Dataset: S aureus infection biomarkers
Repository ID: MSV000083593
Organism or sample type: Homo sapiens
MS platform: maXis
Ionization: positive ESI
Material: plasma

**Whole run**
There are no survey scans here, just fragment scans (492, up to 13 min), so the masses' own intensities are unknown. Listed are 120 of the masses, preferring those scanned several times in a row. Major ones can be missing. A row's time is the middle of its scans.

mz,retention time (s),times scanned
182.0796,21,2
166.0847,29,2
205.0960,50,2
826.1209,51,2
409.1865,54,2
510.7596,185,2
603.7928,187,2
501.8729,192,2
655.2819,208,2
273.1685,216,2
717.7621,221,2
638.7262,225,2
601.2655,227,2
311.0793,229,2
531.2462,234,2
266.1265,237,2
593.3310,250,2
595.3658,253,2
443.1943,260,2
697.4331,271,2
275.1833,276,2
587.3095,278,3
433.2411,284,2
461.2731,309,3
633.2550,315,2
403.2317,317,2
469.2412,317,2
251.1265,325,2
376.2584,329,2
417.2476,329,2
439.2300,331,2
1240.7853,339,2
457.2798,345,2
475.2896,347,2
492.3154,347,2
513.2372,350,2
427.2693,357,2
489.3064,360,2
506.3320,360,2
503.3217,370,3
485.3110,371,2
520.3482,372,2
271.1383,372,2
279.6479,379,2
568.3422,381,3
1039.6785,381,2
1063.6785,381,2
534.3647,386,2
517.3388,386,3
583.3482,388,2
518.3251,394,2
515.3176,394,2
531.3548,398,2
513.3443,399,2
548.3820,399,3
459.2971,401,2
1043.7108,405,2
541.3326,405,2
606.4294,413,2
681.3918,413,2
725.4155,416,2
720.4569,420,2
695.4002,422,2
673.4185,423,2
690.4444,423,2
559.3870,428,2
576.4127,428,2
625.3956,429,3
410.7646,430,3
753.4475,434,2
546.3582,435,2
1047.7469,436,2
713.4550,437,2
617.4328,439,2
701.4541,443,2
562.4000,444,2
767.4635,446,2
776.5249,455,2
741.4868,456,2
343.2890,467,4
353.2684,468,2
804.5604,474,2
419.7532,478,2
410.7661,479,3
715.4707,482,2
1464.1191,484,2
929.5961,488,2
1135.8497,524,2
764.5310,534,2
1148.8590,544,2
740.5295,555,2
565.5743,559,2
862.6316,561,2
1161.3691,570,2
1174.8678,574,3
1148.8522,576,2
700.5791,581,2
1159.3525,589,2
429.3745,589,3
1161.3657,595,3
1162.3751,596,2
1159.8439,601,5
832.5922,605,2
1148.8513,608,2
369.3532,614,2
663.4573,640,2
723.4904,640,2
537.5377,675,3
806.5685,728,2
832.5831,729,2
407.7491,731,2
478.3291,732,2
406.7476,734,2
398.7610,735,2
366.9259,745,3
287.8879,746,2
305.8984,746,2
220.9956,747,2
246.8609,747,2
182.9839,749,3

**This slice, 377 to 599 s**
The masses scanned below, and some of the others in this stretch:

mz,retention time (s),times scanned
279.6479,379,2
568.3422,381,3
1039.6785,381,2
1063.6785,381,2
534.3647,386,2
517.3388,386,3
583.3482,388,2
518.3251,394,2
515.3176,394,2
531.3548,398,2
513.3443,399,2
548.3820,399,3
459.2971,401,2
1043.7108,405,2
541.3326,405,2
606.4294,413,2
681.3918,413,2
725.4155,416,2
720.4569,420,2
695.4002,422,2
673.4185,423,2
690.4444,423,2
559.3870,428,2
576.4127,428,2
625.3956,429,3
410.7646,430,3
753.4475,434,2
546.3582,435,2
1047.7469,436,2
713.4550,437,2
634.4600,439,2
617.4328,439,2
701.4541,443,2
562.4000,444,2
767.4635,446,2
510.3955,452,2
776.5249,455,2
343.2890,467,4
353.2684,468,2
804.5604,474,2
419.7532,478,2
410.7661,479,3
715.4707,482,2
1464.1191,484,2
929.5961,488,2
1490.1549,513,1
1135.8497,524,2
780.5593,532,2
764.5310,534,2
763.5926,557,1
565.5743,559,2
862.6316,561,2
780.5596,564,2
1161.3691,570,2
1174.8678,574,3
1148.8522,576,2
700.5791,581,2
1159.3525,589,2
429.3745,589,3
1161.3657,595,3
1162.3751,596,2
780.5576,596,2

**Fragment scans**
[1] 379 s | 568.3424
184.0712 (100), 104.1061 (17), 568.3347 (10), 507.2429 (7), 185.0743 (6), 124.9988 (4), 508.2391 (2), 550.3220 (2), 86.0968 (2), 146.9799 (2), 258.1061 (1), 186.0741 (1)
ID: Probably LPC 22:6, C30H50NO7P, as [M+H]+.
Peaks: 568.3347 C30H51NO7P+ (precursor); 104.1061 C5H14NO+

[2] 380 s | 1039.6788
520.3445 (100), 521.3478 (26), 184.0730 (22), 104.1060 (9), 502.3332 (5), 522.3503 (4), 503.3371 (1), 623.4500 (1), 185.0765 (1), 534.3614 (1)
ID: Tentative composition C52H101N2O14P2+. A better scan would help confirm this. Some main peaks are unassigned, so the spectrum may be mixed.

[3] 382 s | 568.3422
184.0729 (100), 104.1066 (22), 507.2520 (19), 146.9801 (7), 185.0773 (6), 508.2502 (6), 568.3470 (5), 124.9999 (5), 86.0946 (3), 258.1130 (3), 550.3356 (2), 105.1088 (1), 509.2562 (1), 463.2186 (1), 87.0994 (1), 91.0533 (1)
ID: Probably LPC 22:6, C30H50NO7P, as [M+H]+.
Peaks: 124.9999 C2H6O4P+; 104.1066 C5H14NO+

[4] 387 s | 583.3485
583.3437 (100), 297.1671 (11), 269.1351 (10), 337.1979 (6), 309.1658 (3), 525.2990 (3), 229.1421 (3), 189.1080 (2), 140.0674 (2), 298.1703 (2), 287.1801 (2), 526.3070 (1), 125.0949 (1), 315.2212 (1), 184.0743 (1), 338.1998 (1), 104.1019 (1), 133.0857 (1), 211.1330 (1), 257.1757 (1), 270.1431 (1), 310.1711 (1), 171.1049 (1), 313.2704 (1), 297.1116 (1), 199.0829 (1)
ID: Tentative composition C28H53N2NaO7P+. This ion alone may not settle the call.

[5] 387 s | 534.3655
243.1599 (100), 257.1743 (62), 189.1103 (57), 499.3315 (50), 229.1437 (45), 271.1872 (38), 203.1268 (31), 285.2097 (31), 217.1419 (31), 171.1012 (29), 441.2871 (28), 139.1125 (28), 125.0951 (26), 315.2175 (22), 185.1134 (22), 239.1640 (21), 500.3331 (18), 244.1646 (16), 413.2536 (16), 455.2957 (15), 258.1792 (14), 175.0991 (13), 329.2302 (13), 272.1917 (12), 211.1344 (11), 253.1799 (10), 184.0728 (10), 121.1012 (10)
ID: Tentative composition C27H52NO9+.
Peaks: 455.2957 C25H43O7+; 329.2302 C18H33O5+; 315.2175 C17H31O5+; 271.1872 C15H27O4+; 257.1743 C14H25O4+; 239.1640 C14H23O3+; 217.1419 C11H21O4+; 203.1268 C10H19O4+; 189.1103 C9H17O4+; 171.1012 C9H15O3+; 139.1125 C9H15O+; 125.0951 C8H13O+; 121.1012 C9H13+

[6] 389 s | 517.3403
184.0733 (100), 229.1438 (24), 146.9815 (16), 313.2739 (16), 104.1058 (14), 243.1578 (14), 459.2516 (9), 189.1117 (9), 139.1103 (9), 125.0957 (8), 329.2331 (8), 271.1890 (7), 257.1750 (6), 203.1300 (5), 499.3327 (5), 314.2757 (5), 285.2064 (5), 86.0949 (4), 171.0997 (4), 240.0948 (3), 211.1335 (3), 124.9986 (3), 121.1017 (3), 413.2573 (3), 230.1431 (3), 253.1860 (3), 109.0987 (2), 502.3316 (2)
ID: Likely formula C26H49N2O6P ([M+H]+, ion C26H50N2O6P+). A better scan would help confirm this.
Peaks: 171.0997 C9H15O3+; 146.9815 C4H4O4P+; 139.1103 C9H15O+; 125.0957 C8H13O+; 104.1058 C5H14NO+; 86.0949 C5H12N+

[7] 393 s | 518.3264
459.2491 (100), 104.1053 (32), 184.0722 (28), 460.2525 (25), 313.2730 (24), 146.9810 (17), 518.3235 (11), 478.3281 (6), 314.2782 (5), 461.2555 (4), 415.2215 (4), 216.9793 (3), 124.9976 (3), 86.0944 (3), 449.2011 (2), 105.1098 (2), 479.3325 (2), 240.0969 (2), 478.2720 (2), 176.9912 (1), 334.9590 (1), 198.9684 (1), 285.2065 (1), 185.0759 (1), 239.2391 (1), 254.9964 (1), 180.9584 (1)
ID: Probably LPC 16:0, C24H50NO7P, as [M+Na]+.
Peaks: 518.3235 C24H50NNaO7P+ (precursor); 459.2491 C21H41NaO7P+; 313.2730 C19H37O3+; 146.9810 C2H5NaO4P+; 104.1053 C5H14NO+

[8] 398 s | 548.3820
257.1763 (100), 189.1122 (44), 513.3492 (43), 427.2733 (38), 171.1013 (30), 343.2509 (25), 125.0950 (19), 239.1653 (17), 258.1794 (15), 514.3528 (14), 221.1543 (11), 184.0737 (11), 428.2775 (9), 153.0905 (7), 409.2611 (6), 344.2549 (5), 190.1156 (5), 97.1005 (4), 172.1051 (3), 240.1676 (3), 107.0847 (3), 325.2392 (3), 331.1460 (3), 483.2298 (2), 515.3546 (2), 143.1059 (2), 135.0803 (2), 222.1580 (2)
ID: Tentative composition C28H54NO9+.
Peaks: 221.1543 C14H21O2+; 189.1122 C9H17O4+; 171.1013 C9H15O3+; 153.0905 C9H13O2+; 125.0950 C8H13O+; 97.1005 C7H13+

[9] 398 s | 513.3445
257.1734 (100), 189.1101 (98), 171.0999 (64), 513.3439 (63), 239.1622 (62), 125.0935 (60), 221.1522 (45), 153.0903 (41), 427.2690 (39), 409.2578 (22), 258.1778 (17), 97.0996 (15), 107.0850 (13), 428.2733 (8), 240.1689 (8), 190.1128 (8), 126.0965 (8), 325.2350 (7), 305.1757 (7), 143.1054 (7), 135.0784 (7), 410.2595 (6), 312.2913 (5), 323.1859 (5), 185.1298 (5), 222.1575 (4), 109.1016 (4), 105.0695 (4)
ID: Tentative composition C28H49O8+.
Peaks: 513.3439 C28H49O8+ (precursor); 427.2690 C23H39O7+; 409.2578 C23H37O6+; 325.2350 C19H33O4+; 323.1859 C18H27O5+; 257.1734 C14H25O4+; 239.1622 C14H23O3+; 221.1522 C14H21O2+; 189.1101 C9H17O4+; 185.1298 C14H17+; 171.0999 C9H15O3+; 153.0903 C9H13O2+; 143.1054 C8H15O2+; 135.0784 C9H11O+; 125.0935 C8H13O+; 107.0850 C8H11+; 97.0996 C7H13+

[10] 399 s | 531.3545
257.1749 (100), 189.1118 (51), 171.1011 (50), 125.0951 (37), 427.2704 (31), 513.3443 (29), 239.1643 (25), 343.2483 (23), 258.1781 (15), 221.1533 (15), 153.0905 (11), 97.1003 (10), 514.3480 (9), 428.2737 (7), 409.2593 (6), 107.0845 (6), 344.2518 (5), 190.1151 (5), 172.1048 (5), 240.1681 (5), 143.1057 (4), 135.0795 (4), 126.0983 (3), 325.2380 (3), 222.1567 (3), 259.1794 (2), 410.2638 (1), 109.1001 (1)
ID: Tentative composition C28H51O9+. This ion alone may not settle the call.
Peaks: 427.2704 C23H39O7+; 343.2483 C19H35O5+; 257.1749 C14H25O4+; 239.1643 C14H23O3+; 221.1533 C14H21O2+; 189.1118 C9H17O4+; 171.1011 C9H15O3+; 153.0905 C9H13O2+; 143.1057 C8H15O2+; 125.0951 C8H13O+; 107.0845 C8H11+; 97.1003 C7H13+

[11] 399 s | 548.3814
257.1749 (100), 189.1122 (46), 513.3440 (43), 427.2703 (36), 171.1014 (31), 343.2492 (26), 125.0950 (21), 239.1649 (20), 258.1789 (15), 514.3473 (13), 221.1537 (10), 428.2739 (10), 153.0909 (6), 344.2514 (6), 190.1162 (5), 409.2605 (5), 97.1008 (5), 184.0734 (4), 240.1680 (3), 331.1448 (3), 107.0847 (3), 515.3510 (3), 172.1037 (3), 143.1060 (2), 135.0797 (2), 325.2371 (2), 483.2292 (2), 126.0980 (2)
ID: Tentative composition C28H54NO9+.
Peaks: 513.3440 C28H49O8+; 221.1537 C14H21O2+; 189.1122 C9H17O4+; 171.1014 C9H15O3+; 153.0909 C9H13O2+; 125.0950 C8H13O+; 97.1008 C7H13+

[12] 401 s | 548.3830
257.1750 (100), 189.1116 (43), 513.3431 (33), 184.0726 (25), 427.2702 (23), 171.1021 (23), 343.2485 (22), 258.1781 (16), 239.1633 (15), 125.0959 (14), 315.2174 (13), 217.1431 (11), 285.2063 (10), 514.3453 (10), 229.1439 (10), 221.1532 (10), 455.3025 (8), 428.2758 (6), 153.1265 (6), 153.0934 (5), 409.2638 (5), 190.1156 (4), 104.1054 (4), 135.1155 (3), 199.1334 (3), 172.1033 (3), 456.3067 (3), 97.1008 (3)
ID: Tentative composition C28H54NO9+. A better scan would help confirm this.
Peaks: 513.3431 C28H49O8+; 343.2485 C19H35O5+; 315.2174 C17H31O5+; 239.1633 C14H23O3+; 221.1532 C14H21O2+; 217.1431 C11H21O4+; 189.1116 C9H17O4+; 153.1265 C10H17O+; 125.0959 C8H13O+

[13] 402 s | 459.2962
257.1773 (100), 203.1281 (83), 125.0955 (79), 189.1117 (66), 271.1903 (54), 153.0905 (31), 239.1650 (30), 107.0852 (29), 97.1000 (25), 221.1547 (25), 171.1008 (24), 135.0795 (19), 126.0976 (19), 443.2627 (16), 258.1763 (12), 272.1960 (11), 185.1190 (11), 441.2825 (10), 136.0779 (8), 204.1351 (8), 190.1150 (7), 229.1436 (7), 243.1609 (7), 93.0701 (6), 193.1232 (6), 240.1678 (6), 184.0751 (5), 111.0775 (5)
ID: Likely formula C24H42O8 ([M+H]+, ion C24H43O8+). Class: Fatty Acyls.
Possible structures for C24H42O8 [M+H]+ (probability): COC(=O)CCCCCCCC(=O)OCC(C)(C)COC(=O)CCCCCCCC(=O)O (in silico) 0.19; other 0.81
Peaks: 443.2627 C23H39O8+; 441.2825 C24H41O7+; 271.1903 C15H27O4+; 239.1650 C14H23O3+; 229.1436 C12H21O4+; 203.1281 C10H19O4+; 189.1117 C9H17O4+; 171.1008 C9H15O3+; 153.0905 C9H13O2+; 135.0795 C9H11O+; 125.0955 C8H13O+; 107.0852 C8H11+; 97.1000 C7H13+; 93.0701 C7H9+

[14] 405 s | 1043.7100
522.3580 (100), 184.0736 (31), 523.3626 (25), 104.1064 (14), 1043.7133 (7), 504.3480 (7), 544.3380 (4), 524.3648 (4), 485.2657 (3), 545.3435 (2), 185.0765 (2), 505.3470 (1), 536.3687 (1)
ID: The ion is C52H105N2O14P2+. Some main peaks are unassigned, so the spectrum may be mixed.

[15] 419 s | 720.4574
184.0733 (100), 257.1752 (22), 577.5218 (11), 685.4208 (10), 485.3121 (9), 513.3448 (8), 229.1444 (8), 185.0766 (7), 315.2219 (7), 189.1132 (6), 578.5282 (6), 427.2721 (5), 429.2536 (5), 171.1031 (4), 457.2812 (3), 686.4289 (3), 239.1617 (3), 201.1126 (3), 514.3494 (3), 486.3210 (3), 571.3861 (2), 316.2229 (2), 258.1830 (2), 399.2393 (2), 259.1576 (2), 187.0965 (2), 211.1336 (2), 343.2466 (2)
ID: Tentatively the lipid PC 32:7 (C40H67NO8P, [M]+).
Peaks: 685.4208 C40H62O7P+

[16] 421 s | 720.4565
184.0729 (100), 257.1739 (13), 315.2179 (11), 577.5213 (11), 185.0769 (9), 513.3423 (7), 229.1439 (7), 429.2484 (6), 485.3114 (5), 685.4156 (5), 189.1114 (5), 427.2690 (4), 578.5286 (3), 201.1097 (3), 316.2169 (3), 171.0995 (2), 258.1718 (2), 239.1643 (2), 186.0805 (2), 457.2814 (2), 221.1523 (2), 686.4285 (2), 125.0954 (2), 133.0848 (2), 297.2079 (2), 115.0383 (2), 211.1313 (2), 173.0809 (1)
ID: Tentatively the lipid PC 32:7 (C40H67NO8P, [M]+).
Peaks: 685.4156 C40H62O7P+; 257.1739 C14H25O4+; 189.1114 C9H17O4+

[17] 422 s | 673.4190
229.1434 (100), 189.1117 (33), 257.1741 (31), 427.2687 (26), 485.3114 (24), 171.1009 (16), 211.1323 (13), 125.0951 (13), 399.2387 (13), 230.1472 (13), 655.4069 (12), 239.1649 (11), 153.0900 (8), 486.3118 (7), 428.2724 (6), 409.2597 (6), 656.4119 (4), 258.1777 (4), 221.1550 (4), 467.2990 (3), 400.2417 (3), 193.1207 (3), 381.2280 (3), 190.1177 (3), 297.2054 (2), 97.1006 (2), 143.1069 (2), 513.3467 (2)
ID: Tentative composition C35H61O12+.
Peaks: 655.4069 C35H59O11+; 485.3114 C26H45O8+; 427.2687 C23H39O7+; 409.2597 C23H37O6+; 399.2387 C21H35O7+; 257.1741 C14H25O4+; 239.1649 C14H23O3+; 229.1434 C12H21O4+; 211.1323 C12H19O3+; 189.1117 C9H17O4+; 171.1009 C9H15O3+; 153.0900 C9H13O2+; 125.0951 C8H13O+

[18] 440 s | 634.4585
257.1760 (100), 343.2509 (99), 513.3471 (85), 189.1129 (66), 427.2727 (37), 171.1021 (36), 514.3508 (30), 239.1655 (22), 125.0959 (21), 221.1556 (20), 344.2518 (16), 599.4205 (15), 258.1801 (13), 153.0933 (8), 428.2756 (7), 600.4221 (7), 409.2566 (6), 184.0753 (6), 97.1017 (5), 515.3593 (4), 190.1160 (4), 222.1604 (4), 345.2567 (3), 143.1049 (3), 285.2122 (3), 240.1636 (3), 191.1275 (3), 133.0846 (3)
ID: Tentative composition C33H64NO10+.
Peaks: 515.3593 C28H51O8+; 125.0959 C8H13O+; 97.1017 C7H13+

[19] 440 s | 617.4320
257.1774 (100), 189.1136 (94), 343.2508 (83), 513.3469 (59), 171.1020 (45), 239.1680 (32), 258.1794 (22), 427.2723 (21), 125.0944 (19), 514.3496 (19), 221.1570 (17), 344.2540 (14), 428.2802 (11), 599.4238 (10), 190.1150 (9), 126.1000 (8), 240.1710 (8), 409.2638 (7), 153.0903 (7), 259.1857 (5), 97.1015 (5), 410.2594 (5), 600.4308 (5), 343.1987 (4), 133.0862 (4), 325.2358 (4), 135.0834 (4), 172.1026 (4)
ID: Likely formula C33H60O10 ([M+H]+, ion C33H61O10+).

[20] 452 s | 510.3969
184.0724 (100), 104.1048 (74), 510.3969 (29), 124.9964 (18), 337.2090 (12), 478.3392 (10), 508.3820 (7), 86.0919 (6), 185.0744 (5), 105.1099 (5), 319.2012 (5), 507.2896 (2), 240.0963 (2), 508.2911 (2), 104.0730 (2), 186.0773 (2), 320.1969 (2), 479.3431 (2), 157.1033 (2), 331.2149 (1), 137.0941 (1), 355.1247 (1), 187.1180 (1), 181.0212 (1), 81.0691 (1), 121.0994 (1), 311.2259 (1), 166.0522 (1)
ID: Probably LPC O-18:0, C26H56NO6P, as [M+H]+.
Peaks: 337.2090 C16H34O5P+; 104.1048 C5H14NO+

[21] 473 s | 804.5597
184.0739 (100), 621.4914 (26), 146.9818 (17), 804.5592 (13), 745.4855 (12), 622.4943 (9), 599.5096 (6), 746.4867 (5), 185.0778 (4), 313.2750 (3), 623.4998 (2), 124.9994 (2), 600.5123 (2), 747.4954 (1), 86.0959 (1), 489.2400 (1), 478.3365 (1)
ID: Tentative composition C46H79NO8P+. A better scan would help confirm this.
Peaks: 146.9818 C4H4O4P+

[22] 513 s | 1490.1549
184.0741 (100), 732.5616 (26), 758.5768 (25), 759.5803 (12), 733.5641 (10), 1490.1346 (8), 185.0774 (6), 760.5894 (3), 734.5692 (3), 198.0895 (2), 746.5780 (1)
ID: Probably SM 36:2;O3, C41H81N2O7P, as [2M+H]+. This ion alone may not settle the call.

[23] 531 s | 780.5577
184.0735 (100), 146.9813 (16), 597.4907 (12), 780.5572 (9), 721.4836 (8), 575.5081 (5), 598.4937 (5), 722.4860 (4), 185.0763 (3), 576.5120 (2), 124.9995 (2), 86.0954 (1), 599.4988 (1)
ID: Tentative composition C42H80NNaO8P+. Class: Glycerophospholipids.

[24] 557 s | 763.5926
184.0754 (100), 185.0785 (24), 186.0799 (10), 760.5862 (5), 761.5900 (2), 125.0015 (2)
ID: Tentative composition C41H84N2O8P+.

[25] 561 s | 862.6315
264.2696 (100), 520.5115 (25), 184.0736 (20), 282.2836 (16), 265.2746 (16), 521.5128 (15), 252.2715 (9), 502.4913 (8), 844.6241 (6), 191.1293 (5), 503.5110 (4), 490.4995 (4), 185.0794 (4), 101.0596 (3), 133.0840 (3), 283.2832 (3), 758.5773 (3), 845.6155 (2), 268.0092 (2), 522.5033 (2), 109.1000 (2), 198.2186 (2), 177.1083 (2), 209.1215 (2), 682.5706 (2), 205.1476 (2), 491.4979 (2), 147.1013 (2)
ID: Tentatively the lipid Hex2Cer 34:1;O2 (C46H87NO13, [M+H]+).

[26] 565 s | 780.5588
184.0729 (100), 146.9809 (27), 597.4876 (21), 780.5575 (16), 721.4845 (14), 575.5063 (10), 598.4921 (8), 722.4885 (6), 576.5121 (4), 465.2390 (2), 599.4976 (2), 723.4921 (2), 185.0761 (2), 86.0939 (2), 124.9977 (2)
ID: Tentative composition C42H80NNaO8P+. Class: Glycerophospholipids.
Peaks: 146.9809 C2H5NaO4P+

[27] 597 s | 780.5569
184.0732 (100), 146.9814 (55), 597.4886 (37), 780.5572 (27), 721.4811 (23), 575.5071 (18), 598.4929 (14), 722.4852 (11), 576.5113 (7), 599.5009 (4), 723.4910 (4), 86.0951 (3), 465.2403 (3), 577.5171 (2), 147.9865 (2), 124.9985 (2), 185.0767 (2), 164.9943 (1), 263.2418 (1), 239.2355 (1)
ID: Tentatively the lipid PC 36:5 (C44H78NO8P, [M+H]+).
Peaks: 721.4811 C41H70O8P+; 146.9814 C4H4O4P+

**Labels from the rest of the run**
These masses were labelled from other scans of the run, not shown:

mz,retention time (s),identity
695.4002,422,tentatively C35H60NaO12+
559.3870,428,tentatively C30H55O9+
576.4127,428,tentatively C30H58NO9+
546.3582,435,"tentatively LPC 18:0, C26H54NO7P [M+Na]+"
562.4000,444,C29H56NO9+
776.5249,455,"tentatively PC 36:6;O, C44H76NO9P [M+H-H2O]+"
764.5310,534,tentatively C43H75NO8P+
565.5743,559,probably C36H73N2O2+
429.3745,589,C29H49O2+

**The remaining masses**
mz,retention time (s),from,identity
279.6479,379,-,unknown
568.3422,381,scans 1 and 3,"likely LPC 22:6, C30H50NO7P [M+H]+"
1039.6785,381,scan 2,tentatively C52H101N2O14P2+ (the spectrum may be mixed)
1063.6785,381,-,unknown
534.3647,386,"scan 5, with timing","tentatively C27H52NO9+, though it may just be [M+NH4]+ of the molecule that gives 517.3388 (C26H49N2O6P)"
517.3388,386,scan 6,probably C26H49N2O6P [M+H]+
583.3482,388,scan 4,tentatively C28H53N2NaO7P+
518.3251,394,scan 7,"likely LPC 16:0, C24H50NO7P [M+Na]+"
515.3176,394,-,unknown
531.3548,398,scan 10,tentatively C28H51O9+
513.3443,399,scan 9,tentatively C28H49O8+
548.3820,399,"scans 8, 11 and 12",tentatively C28H54NO9+
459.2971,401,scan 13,probably C24H42O8 [M+H]+
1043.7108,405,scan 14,probably C52H105N2O14P2+ (the spectrum may be mixed)
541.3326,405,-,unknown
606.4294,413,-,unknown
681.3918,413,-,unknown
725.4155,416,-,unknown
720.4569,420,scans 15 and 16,"tentatively PC 32:7, C40H67NO8P [M]+"
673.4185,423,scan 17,tentatively C35H61O12+
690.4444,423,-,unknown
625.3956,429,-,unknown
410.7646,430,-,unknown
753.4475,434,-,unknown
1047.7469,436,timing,probably [2M+H]+ of the molecule that gives 546.3582 (tentatively LPC 18:0)
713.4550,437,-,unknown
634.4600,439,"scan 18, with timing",probably [M+NH4]+ of the molecule that gives 617.4328 (C33H60O10)
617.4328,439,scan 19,probably C33H60O10 [M+H]+
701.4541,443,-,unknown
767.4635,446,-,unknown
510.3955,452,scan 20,"likely LPC O-18:0, C26H56NO6P [M+H]+"
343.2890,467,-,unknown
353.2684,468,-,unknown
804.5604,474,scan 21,tentatively C46H79NO8P+
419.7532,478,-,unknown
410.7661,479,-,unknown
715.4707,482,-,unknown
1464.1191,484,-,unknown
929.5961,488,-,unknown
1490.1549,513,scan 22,"likely SM 36:2;O3, C41H81N2O7P [2M+H]+"
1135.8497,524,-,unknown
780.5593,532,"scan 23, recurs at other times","tentatively C42H80NNaO8P+ (perhaps background, or a peak's tail)"
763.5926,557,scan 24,tentatively C41H84N2O8P+
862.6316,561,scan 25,"tentatively Hex2Cer 34:1;O2, C46H87NO13 [M+H]+"
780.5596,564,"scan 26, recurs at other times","tentatively C42H80NNaO8P+ (perhaps background, or a peak's tail)"
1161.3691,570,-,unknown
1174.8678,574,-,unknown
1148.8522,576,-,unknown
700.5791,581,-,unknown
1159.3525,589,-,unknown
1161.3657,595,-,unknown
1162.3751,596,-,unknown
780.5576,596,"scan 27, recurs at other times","tentatively PC 36:5, C44H78NO8P [M+H]+ (perhaps background, or a peak's tail)"

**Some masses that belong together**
- At 435 s, 2 masses probably come from one molecule, tentatively LPC 18:0 (C26H54NO7P): 546.3582 [M+Na]+ and 1047.7469 [2M+H]+.
- At 439 s, 2 masses probably come from one molecule, C33H60O10: 617.4328 [M+H]+ and 634.4600 [M+NH4]+.